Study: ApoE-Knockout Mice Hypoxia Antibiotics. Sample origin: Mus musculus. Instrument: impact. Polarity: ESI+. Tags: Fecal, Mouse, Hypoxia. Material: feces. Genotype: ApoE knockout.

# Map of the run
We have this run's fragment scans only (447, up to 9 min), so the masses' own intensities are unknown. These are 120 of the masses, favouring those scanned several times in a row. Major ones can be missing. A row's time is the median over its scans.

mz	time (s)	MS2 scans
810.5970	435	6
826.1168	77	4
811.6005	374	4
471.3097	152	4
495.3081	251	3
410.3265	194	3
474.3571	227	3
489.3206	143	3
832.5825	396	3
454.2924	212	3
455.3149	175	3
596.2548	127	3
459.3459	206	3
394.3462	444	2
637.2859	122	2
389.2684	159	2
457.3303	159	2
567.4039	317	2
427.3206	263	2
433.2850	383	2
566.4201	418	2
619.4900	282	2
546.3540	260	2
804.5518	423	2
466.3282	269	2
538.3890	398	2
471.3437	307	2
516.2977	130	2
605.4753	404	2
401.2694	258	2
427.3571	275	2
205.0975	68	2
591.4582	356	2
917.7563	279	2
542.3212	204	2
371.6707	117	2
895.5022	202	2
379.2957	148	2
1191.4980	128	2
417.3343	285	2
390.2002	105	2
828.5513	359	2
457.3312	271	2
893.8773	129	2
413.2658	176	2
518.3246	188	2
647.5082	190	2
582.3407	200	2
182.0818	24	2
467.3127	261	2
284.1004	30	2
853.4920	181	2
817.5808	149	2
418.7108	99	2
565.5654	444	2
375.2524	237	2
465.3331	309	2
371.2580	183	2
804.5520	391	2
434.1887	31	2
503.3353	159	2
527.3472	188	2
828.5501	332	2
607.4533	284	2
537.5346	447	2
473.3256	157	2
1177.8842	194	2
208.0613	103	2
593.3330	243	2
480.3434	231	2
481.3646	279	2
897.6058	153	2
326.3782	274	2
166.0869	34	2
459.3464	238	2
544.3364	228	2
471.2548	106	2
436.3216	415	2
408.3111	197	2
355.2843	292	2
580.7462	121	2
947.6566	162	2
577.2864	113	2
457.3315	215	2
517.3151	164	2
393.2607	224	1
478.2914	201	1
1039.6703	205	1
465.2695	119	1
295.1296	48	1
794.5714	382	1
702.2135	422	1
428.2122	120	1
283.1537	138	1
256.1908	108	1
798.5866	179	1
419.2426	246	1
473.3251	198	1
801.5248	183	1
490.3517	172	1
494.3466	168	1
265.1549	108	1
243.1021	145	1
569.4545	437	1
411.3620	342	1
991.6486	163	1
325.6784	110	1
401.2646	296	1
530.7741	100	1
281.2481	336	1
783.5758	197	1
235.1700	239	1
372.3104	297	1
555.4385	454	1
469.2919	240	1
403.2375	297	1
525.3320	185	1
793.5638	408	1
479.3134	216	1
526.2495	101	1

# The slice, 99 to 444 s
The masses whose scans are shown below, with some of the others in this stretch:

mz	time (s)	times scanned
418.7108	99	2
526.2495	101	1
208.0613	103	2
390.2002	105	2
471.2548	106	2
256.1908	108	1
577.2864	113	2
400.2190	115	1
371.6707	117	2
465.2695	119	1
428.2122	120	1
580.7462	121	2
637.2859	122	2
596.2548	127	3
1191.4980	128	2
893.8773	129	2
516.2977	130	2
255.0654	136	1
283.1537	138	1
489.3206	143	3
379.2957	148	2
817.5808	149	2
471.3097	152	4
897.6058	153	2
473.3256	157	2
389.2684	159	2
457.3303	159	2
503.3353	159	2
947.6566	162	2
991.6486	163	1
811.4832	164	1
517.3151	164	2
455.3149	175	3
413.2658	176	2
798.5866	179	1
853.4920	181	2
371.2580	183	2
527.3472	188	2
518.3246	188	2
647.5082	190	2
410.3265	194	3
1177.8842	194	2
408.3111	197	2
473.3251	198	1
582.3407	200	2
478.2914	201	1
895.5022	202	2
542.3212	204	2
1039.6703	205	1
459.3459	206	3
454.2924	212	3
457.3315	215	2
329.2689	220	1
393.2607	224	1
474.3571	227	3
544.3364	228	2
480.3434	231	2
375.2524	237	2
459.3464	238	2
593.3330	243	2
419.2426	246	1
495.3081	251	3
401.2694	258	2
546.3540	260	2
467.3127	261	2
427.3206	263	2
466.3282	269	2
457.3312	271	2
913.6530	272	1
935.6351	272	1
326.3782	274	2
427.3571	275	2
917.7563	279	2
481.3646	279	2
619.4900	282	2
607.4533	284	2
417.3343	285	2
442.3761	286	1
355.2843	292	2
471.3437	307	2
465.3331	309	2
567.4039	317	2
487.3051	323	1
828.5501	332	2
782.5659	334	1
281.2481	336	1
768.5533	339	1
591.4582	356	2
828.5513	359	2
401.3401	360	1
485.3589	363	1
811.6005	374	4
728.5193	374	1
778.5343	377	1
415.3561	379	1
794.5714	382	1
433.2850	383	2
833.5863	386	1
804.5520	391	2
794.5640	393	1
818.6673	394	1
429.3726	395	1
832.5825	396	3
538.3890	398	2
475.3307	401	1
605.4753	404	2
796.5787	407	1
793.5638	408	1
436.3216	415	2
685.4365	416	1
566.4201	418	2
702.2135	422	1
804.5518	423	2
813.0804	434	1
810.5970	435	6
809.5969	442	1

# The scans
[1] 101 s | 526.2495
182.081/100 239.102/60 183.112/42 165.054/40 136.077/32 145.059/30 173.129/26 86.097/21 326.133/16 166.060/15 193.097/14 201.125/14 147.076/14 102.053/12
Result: By mass alone: 136.077 C8H10NO+, 86.097 C5H12N+. Often a marker: 136.077 (tyrosine immonium), 86.097 (leucine or isoleucine immonium); isomers are possible.

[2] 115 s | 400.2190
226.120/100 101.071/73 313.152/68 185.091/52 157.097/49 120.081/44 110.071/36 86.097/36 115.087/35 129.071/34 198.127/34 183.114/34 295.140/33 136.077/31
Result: By mass alone: 129.071 C10H9+, 120.081 C8H10N+, 115.087 C5H11N2O+, 101.071 C4H9N2O+, 86.097 C5H12N+. Often a marker: 120.081 (phenylalanine immonium), 86.097 (leucine or isoleucine immonium); isomers are possible.

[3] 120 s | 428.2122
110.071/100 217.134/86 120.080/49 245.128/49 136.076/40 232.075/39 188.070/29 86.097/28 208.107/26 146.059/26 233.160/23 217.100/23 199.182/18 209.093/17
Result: By mass alone: 86.097 C5H12N+. Often a marker: 86.097 (leucine or isoleucine immonium); isomers are possible.

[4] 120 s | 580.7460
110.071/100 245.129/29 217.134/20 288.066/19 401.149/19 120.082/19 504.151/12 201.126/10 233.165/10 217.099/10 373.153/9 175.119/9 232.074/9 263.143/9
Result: By mass alone: 120.082 C8H10N+. Often a marker: 120.082 (phenylalanine immonium); isomers are possible.

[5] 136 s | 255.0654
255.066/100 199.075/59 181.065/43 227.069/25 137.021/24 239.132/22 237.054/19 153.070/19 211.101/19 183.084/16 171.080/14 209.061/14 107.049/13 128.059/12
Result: Composition C15H11O4+; not identified further.

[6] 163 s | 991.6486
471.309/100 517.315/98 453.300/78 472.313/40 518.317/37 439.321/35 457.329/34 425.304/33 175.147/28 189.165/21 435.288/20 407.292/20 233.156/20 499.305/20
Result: No annotation.

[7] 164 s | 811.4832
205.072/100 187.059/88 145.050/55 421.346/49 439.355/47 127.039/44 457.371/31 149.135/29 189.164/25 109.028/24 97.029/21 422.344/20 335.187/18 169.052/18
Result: Ion C43H71O14+, likely [M+H]+ of C43H70O14; structure open. Likely class: Prenol lipids.
Peak assignments: 97.029 C5H5O2+; 109.028 C6H5O2+; 127.039 C6H7O3+; 145.050 C6H9O4+; 187.059 C8H11O5+; 189.164 C14H21+; 205.072 C8H13O6+; 335.187 C19H27O5+; 421.346 C30H45O+; 439.355 C30H47O2+; 457.371 C30H49O3+

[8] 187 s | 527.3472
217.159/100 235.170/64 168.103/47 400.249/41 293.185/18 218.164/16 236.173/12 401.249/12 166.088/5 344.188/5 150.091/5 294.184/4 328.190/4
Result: Candidate ion formulas, none certain: C31H47N2O5+, score 0.22.

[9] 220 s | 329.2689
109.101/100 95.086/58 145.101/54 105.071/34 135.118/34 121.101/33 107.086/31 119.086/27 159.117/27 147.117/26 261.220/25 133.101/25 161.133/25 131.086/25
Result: Tentatively the lipid FA 18:1;O2 methyl ester (C19H36O4, [M+H]+).
Peak assignments: 95.086 C7H11+; 105.071 C8H9+; 107.086 C8H11+; 109.101 C8H13+; 119.086 C9H11+; 121.101 C9H13+; 131.086 C10H11+; 133.101 C10H13+; 135.118 C10H15+; 145.101 C11H13+; 147.117 C11H15+; 159.117 C12H15+; 161.133 C12H17+; 261.220 C18H29O+

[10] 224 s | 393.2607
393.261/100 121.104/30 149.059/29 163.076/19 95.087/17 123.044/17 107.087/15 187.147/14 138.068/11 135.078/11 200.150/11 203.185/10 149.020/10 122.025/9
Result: By mass alone: 107.087 C8H11+.

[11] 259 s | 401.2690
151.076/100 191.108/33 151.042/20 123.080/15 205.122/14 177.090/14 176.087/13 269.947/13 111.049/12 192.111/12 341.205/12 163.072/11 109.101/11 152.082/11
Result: Ion C25H37O4+, likely [M+H]+ of C25H36O4; structure open.
Chance of each structure for C25H36O4 [M+H]+: 11'-carboxy-gamma-tocotrienol, CC(=CCCC1(C)CCc2cc(O)c(C)c(C)c2O1)CCC=C(C)CCC(=O)O (0.20); Lenabasum, CCCCCCC(C)(C)c1cc(O)c2c(c1)OC(C)(C)C1CC=C(C(=O)O)CC21 (0.20); not listed (0.60)
Peak assignments: 109.101 C8H13+; 123.080 C8H11O+; 151.076 C9H11O2+; 177.090 C11H13O2+; 191.108 C12H15O2+; 205.122 C13H17O2+

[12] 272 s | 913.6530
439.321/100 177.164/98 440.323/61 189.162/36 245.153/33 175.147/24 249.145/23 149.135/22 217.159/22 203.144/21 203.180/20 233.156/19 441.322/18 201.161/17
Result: Best ion formula, uncertain: C58H89O8+.
Peak assignments: 175.147 C13H19+; 177.164 C13H21+; 203.144 C14H19O+; 203.180 C15H23+; 217.159 C15H21O+; 233.156 C15H21O2+; 245.153 C16H21O2+; 439.321 C29H43O3+; 441.322 C25H45O6+

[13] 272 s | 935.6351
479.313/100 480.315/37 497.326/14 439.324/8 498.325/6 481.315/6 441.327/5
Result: Best ion formula, uncertain: C58H88NaO8+.

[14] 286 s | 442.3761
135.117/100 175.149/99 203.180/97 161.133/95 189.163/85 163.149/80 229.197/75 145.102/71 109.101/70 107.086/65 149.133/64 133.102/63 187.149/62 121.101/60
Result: Best ion formula, uncertain: C30H49O2+. The selected precursor is its M+1 isotope peak.

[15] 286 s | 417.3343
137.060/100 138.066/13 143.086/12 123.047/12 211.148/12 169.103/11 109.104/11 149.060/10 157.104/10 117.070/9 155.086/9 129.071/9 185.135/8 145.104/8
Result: Composition C27H45O3+; not identified further. A better scan would help confirm this.
Chance of each structure for C27H44O3 [M+H]+: Calcitriol, C=C1C(=CC=C2CCCC3(C)C2CCC3C(C)CCCC(C)(C)O)CC(O)CC1O (0.41); Tacalcitol, C=C1C(=CC=C2CCCC3(C)C2CCC3C(C)CCC(O)C(C)C)CC(O)CC1O (0.18); not listed (0.41)
Peak assignments: 117.070 C9H9+; 129.071 C10H9+; 137.060 C8H9O2+; 143.086 C11H11+; 149.060 C9H9O2+; 155.086 C12H11+; 211.148 C16H19+

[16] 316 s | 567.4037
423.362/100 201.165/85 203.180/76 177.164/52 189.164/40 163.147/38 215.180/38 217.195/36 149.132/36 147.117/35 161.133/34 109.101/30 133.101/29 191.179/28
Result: Best ion formula, uncertain: C36H55O5+. Likely class: Prenol lipids.
Peak assignments: 109.101 C8H13+; 133.101 C10H13+; 147.117 C11H15+; 149.132 C11H17+; 161.133 C12H17+; 163.147 C12H19+; 177.164 C13H21+; 189.164 C14H21+; 191.179 C14H23+; 201.165 C15H21+; 203.180 C15H23+; 215.180 C16H23+; 217.195 C16H25+; 423.362 C30H47O+

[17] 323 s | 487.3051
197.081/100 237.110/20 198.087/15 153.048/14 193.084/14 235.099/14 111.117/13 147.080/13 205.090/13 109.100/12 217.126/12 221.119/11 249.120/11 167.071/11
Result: Best ion formula, uncertain: C29H43O6+.
Peak assignments: 109.100 C8H13+; 111.117 C8H15+; 147.080 C10H11O+; 167.071 C9H11O3+; 197.081 C10H13O4+; 221.119 C13H17O3+

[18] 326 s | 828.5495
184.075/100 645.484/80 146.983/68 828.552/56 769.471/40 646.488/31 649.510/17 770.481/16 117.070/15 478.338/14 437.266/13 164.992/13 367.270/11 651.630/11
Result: Best ion formula, uncertain: C46H80NNaO8P+. Likely class: Glycerophospholipids.
Peak assignments: 117.070 C9H9+; 146.983 C2H5NaO4P+; 164.992 C2H7NaO5P+; 828.552 C46H80NNaO8P+ (precursor)

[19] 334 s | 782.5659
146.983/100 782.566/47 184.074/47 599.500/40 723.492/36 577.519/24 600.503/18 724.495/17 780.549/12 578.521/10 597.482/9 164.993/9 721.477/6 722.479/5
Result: Probably PC 34:1, C42H82NO8P, as [M+Na]+.
Peak assignments: 146.983 C2H5NaO4P+; 164.993 C2H7NaO5P+; 723.492 C39H73NaO8P+; 782.566 C42H82NNaO8P+ (precursor)

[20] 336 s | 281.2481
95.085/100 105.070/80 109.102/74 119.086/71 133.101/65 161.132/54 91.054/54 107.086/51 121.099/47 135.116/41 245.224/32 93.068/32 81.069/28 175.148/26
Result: Composition C18H33O2+; not identified further. Likely class: Fatty Acyls. A better scan would help confirm this.
Peak assignments: 81.069 C6H9+; 91.054 C7H7+; 95.085 C7H11+; 105.070 C8H9+; 107.086 C8H11+; 109.102 C8H13+; 119.086 C9H11+; 133.101 C10H13+; 135.116 C10H15+

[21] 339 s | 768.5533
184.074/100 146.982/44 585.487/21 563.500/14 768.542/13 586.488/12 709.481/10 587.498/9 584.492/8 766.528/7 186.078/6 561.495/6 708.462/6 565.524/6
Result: Best ion formula, uncertain: C43H79NO8P+.
Peak assignments: 585.487 C38H65O4+; 709.481 C40H70O8P+

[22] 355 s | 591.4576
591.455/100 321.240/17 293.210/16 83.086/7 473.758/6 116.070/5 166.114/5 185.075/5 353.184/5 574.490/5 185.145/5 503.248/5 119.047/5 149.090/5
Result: By mass alone: 116.070 C5H10NO2+, 83.086 C6H11+.

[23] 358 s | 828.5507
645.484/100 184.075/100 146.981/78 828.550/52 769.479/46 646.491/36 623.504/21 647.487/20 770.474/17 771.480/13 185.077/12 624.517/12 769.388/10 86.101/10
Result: Best ion formula, uncertain: C46H80NNaO8P+. Likely class: Glycerophospholipids.
Peak assignments: 146.981 C2H5NaO4P+; 769.479 C43H71NaO8P+; 770.474 C42H70NNaO8P+; 828.550 C46H80NNaO8P+ (precursor)

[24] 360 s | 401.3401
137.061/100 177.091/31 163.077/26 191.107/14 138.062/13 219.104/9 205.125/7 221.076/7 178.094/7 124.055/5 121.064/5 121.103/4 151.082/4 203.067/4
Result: Ion C27H45O2+, likely [M+H]+ of C27H44O2; structure open. A better scan would help confirm this.
Chance of each structure for C27H44O2 [M+H]+: 2,8-dimethyl-2-(4,8,12-trimethyltridecyl)chromen-6-ol, Cc1cc(O)cc2c1OC(C)(CCCC(C)CCCC(C)CCCC(C)C)C=C2 (0.16); CC(=CCCC(C)CCCC1(C)CCc2cc(O)cc(C)c2O1)CCCC(C)C (0.09); CC(C)=CCCC(C)CCCC(C)CCCC1(C)CCc2cc(O)cc(C)c2O1 (0.08); CC(=CCCC1(C)CCc2cc(O)cc(C)c2O1)CCCC(C)CCCC(C)C (0.06); not listed (0.61)
Peak assignments: 121.064 C8H9O+; 137.061 C8H9O2+; 177.091 C11H13O2+; 191.107 C12H15O2+

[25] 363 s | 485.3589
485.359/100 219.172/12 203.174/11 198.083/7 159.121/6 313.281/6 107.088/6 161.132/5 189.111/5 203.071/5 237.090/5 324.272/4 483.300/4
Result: Best ion formula, uncertain: C29H50NaO4+. Another ion of the same compound would help confirm this.

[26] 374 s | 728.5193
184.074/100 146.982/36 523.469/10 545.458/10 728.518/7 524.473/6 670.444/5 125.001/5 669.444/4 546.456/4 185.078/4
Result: Best ion formula, uncertain: C38H76NNaO8P+. Likely class: Glycerophospholipids.
Peak assignments: 146.982 C2H5NaO4P+; 669.444 C35H67NaO8P+; 670.444 C34H66NNaO8P+; 728.518 C38H76NNaO8P+ (precursor)

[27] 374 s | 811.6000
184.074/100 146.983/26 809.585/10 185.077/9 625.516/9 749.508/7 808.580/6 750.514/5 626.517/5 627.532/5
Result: Probably PC 38:4, C46H84NO8P, as [M+H]+. The selected precursor is its M+1 isotope peak.

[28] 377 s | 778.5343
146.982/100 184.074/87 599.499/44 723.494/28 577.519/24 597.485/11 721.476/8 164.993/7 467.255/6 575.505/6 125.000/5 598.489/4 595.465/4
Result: Best ion formula, uncertain: C42H78NNaO8P+. Likely class: Glycerophospholipids.
Peak assignments: 146.982 C2H5NaO4P+; 164.993 C2H7NaO5P+; 721.476 C39H71NaO8P+

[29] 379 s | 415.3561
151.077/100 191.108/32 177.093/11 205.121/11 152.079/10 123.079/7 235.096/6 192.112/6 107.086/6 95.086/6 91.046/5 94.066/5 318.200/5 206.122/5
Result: Candidate ion formulas, none certain: C28H47O2+, score 0.68. Assuming C28H47O2+: assigned product ions: 205.121 C13H17O2+, 191.108 C12H15O2+, 151.077 C9H11O2+, 123.079 C8H11O+, 107.086 C8H11+, 95.086 C7H11+.

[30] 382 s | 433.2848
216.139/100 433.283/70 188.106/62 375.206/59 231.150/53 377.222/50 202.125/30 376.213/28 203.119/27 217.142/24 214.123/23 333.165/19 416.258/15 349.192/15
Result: Likely CCOc1ccc2c(c1)C(C)=CC(C)(C)N2c1cc(OCC)cc2c1NC(C)(C)C=C2C (C28H36N2O2, [M+H]+). Likely class: Quinolines and derivatives.
Chance of each structure for C28H36N2O2 [M+H]+: CCOc1ccc2c(c1)C(C)=CC(C)(C)N2c1cc(OCC)cc2c1NC(C)(C)C=C2C (0.71); not listed (0.29)
Peak assignments: 188.106 C12H14NO+; 203.119 C12H15N2O+; 214.123 C14H16NO+; 216.139 C14H18NO+; 231.150 C14H19N2O+; 349.192 C22H25N2O2+; 375.206 C24H27N2O2+; 377.222 C24H29N2O2+; 416.258 C28H34NO2+; 433.283 C28H37N2O2+ (precursor)

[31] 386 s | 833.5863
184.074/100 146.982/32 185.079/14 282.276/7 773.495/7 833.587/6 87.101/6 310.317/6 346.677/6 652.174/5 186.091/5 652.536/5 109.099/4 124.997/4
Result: Best ion formula, uncertain: C47H82N2O8P+.
Peak assignments: 124.997 C4HN2O3+; 184.074 C5H15NO4P+; 186.091 C12H12NO+; 833.587 C47H82N2O8P+ (precursor)

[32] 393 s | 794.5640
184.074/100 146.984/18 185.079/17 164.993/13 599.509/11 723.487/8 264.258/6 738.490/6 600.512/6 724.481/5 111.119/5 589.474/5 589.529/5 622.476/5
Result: Ion C45H81NO8P+, likely [M+H]+ of C45H80NO8P; structure open.
Peak assignments: 146.984 C4H4O4P+; 184.074 C5H15NO4P+; 589.474 C37H66O3P+; 622.476 C33H69NO7P+

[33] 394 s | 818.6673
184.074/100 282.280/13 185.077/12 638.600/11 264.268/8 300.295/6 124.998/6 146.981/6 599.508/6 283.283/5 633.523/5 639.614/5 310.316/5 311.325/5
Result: Ion C46H93NO8P+, likely [M+H]+ of C46H92NO8P; structure open. Likely class: Glycerophospholipids.
Peak assignments: 184.074 C5H15NO4P+; 264.268 C18H34N+; 282.280 C18H36NO+; 633.523 C36H74O6P+

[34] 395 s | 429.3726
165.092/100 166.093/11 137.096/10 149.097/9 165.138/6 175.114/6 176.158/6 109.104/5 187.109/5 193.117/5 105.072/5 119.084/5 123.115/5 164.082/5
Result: Composition C29H49O2+; not identified further. A better scan would help confirm this.
Peak assignments: 119.084 C9H11+; 137.096 C9H13O+; 149.097 C10H13O+; 165.092 C10H13O2+

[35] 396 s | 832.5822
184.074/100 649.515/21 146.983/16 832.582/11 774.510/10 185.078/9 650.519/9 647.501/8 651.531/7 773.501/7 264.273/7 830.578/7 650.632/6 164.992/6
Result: Best ion formula, uncertain: C46H84NNaO8P+. Likely class: Glycerophospholipids.
Peak assignments: 164.992 C2H7NaO5P+; 774.510 C42H74NNaO8P+; 832.582 C46H84NNaO8P+ (precursor)

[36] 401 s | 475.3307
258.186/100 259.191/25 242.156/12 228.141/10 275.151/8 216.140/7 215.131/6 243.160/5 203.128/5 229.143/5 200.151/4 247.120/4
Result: Best ion formula, uncertain: C31H43N2O2+. A better scan would help confirm this.
Peak assignments: 216.140 C14H18NO+; 258.186 C17H24NO+

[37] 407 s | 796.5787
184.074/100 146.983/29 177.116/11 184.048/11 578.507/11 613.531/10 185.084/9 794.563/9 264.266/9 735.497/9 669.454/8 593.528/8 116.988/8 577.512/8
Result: Ion C45H83NO8P+, likely [M+H]+ of C45H82NO8P; structure open. A better scan would help confirm this.
Peak assignments: 184.074 C5H15NO4P+; 669.454 C37H66O8P+

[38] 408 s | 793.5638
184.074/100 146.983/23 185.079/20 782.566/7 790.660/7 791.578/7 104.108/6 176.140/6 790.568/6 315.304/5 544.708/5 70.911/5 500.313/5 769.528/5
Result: Best ion formula, uncertain: C45H79NO8P+.

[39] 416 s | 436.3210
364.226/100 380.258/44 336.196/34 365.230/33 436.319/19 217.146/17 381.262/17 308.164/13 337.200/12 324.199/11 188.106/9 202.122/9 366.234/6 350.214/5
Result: Candidate ion formulas, none certain: C29H42NO2+, score 0.54. Assuming C29H42NO2+: fragments: 380.258 C25H34NO2+, 364.226 C24H30NO2+, 350.214 C23H28NO2+, 336.196 C22H26NO2+, 324.199 C21H26NO2+, 308.164 C20H22NO2+, 202.122 C13H16NO+, 188.106 C12H14NO+. Precursor loses C4H8 to 380.258.

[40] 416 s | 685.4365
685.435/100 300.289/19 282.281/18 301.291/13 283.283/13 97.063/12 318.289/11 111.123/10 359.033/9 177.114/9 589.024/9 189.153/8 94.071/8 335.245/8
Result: Best ion formula, uncertain: C42H63NaO4P+. Another ion of the same compound would help confirm this.

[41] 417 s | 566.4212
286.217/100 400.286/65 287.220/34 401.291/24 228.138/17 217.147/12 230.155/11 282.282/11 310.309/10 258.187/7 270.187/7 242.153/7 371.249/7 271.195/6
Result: Candidate ion formulas, none certain: C36H56NO4+, score 0.56. Assuming C36H56NO4+: peaks explained: 400.286 C25H38NO3+, 310.309 C20H40NO+, 286.217 C19H28NO+, 270.187 C18H24NO+, 258.187 C17H24NO+, 242.153 C16H20NO+, 230.155 C15H20NO+, 228.138 C15H18NO+.

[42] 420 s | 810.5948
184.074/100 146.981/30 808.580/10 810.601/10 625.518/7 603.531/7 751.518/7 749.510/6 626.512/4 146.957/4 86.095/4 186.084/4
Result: Ion C46H85NO8P+, likely [M+H]+ of C46H84NO8P; structure open. Likely class: Glycerophospholipids.
Peak assignments: 86.095 C5H12N+; 184.074 C5H15NO4P+; 810.601 C46H85NO8P+ (precursor)

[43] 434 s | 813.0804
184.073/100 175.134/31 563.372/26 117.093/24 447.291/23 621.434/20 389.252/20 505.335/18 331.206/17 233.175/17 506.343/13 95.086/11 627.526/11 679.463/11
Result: By mass alone: 95.086 C7H11+.

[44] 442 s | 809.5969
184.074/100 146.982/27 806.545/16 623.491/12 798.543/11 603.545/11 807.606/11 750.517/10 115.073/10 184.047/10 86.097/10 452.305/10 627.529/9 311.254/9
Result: By mass alone: 86.097 C5H12N+.

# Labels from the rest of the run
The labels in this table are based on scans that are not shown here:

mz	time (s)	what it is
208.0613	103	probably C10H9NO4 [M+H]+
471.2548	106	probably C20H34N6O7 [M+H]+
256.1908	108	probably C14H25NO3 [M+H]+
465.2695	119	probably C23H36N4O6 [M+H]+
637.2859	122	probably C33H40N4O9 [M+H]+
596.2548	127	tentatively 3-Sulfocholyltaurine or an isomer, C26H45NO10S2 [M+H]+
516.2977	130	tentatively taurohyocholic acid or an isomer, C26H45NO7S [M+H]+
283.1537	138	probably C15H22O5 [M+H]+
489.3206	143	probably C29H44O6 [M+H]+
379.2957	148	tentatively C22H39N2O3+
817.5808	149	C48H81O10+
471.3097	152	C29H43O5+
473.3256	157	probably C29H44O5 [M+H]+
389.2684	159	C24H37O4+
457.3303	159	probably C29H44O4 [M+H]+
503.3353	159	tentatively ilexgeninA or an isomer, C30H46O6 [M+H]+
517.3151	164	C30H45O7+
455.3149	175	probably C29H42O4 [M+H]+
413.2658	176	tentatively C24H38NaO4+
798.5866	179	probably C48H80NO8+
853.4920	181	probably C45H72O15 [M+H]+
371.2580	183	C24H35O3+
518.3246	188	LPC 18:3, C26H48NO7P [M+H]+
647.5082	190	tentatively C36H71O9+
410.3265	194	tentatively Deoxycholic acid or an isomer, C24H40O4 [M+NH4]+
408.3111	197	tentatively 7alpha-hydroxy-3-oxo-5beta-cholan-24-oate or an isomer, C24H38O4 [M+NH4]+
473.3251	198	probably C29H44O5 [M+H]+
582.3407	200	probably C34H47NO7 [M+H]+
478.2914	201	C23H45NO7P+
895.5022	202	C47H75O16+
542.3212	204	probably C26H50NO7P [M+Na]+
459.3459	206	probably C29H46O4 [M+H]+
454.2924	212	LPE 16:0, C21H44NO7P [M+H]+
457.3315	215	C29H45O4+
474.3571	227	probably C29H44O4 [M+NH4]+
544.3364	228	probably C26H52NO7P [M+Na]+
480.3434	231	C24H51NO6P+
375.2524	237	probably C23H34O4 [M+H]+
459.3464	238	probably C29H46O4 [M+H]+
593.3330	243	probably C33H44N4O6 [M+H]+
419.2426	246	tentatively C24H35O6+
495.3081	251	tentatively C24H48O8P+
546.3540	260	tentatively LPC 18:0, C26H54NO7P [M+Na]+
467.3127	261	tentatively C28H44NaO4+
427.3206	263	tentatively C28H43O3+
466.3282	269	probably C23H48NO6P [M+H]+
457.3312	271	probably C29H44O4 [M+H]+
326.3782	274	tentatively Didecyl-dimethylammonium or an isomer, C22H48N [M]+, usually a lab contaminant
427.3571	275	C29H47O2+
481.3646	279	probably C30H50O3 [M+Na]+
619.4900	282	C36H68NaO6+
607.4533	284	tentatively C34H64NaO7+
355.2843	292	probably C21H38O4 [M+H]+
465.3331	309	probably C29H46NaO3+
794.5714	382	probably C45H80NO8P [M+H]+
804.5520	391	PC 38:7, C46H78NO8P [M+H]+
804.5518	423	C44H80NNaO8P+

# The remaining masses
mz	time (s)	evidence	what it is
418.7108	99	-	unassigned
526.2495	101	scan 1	unassigned
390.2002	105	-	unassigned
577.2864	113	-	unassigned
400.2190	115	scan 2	unassigned
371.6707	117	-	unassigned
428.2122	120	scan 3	unassigned
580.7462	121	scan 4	unassigned
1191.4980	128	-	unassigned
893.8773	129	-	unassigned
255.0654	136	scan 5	probably C15H11O4+
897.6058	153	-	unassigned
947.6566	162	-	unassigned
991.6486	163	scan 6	unassigned
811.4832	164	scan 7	probably C43H70O14 [M+H]+
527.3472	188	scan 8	unassigned
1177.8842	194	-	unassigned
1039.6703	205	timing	probably [2M+H]+ of the molecule that gives 542.3212 (C26H50NO7P)
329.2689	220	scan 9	tentatively FA 18:1;O2 methyl ester, C19H36O4 [M+H]+
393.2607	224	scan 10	unassigned
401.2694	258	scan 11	probably C25H36O4 [M+H]+
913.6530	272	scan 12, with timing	probably [2M+H]+ of the molecule that gives 457.3312 (C29H44O4)
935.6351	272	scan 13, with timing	probably [2M+Na]+ of the molecule that gives 457.3312 (C29H44O4)
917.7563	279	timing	probably [2M+H]+ of the molecule that gives 481.3646 (C30H50O3)
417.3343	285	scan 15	probably C27H45O3+
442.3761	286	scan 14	perhaps an isotope peak of C30H49O2+
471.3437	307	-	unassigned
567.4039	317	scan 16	tentatively C36H55O5+
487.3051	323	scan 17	tentatively C29H43O6+
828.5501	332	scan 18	tentatively C46H80NNaO8P+
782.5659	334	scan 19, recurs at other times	likely PC 34:1, C42H82NO8P [M+Na]+ (perhaps background, or a peak's tail)
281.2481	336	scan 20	probably C18H33O2+
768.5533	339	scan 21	tentatively C43H79NO8P+
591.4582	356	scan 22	unassigned
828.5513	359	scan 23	tentatively C46H80NNaO8P+
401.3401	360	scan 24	probably C27H44O2 [M+H]+
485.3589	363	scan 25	tentatively C29H50NaO4+
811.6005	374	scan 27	perhaps an isotope peak of C46H85NO8P+
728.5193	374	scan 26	tentatively C38H76NNaO8P+
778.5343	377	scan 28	tentatively C42H78NNaO8P+
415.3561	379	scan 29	unassigned
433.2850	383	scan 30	likely CCOc1ccc2c(c1)C(C)=CC(C)(C)N2c1cc(OCC)cc2c1NC(C)(C)C=C2C, C28H36N2O2 [M+H]+, usually a lab contaminant
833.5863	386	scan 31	tentatively C47H82N2O8P+
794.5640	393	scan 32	probably C45H80NO8P [M+H]+
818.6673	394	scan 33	probably C46H92NO8P [M+H]+
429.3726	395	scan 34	probably C29H49O2+
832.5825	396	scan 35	tentatively C46H84NNaO8P+
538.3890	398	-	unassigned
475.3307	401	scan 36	tentatively C31H43N2O2+
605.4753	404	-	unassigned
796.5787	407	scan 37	probably C45H82NO8P [M+H]+
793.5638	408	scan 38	perhaps an isotope peak of C45H79NO8P+
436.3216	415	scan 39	unassigned
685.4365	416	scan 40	tentatively C42H63NaO4P+
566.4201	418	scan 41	unassigned
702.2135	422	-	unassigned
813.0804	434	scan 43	unassigned
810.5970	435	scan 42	probably C46H84NO8P [M+H]+
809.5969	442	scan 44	unassigned

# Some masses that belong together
- At 204 s, 2 masses probably come from one molecule, C26H50NO7P: 542.3212 [M+Na]+ and 1039.6703 [2M+H]+.
- At 271 s, 3 masses probably come from one molecule, C29H44O4: 457.3312 [M+H]+, 913.6530 [2M+H]+ and 935.6351 [2M+Na]+.
- At 279 s, 2 masses probably come from one molecule, C30H50O3: 481.3646 [M+Na]+ and 917.7563 [2M+H]+.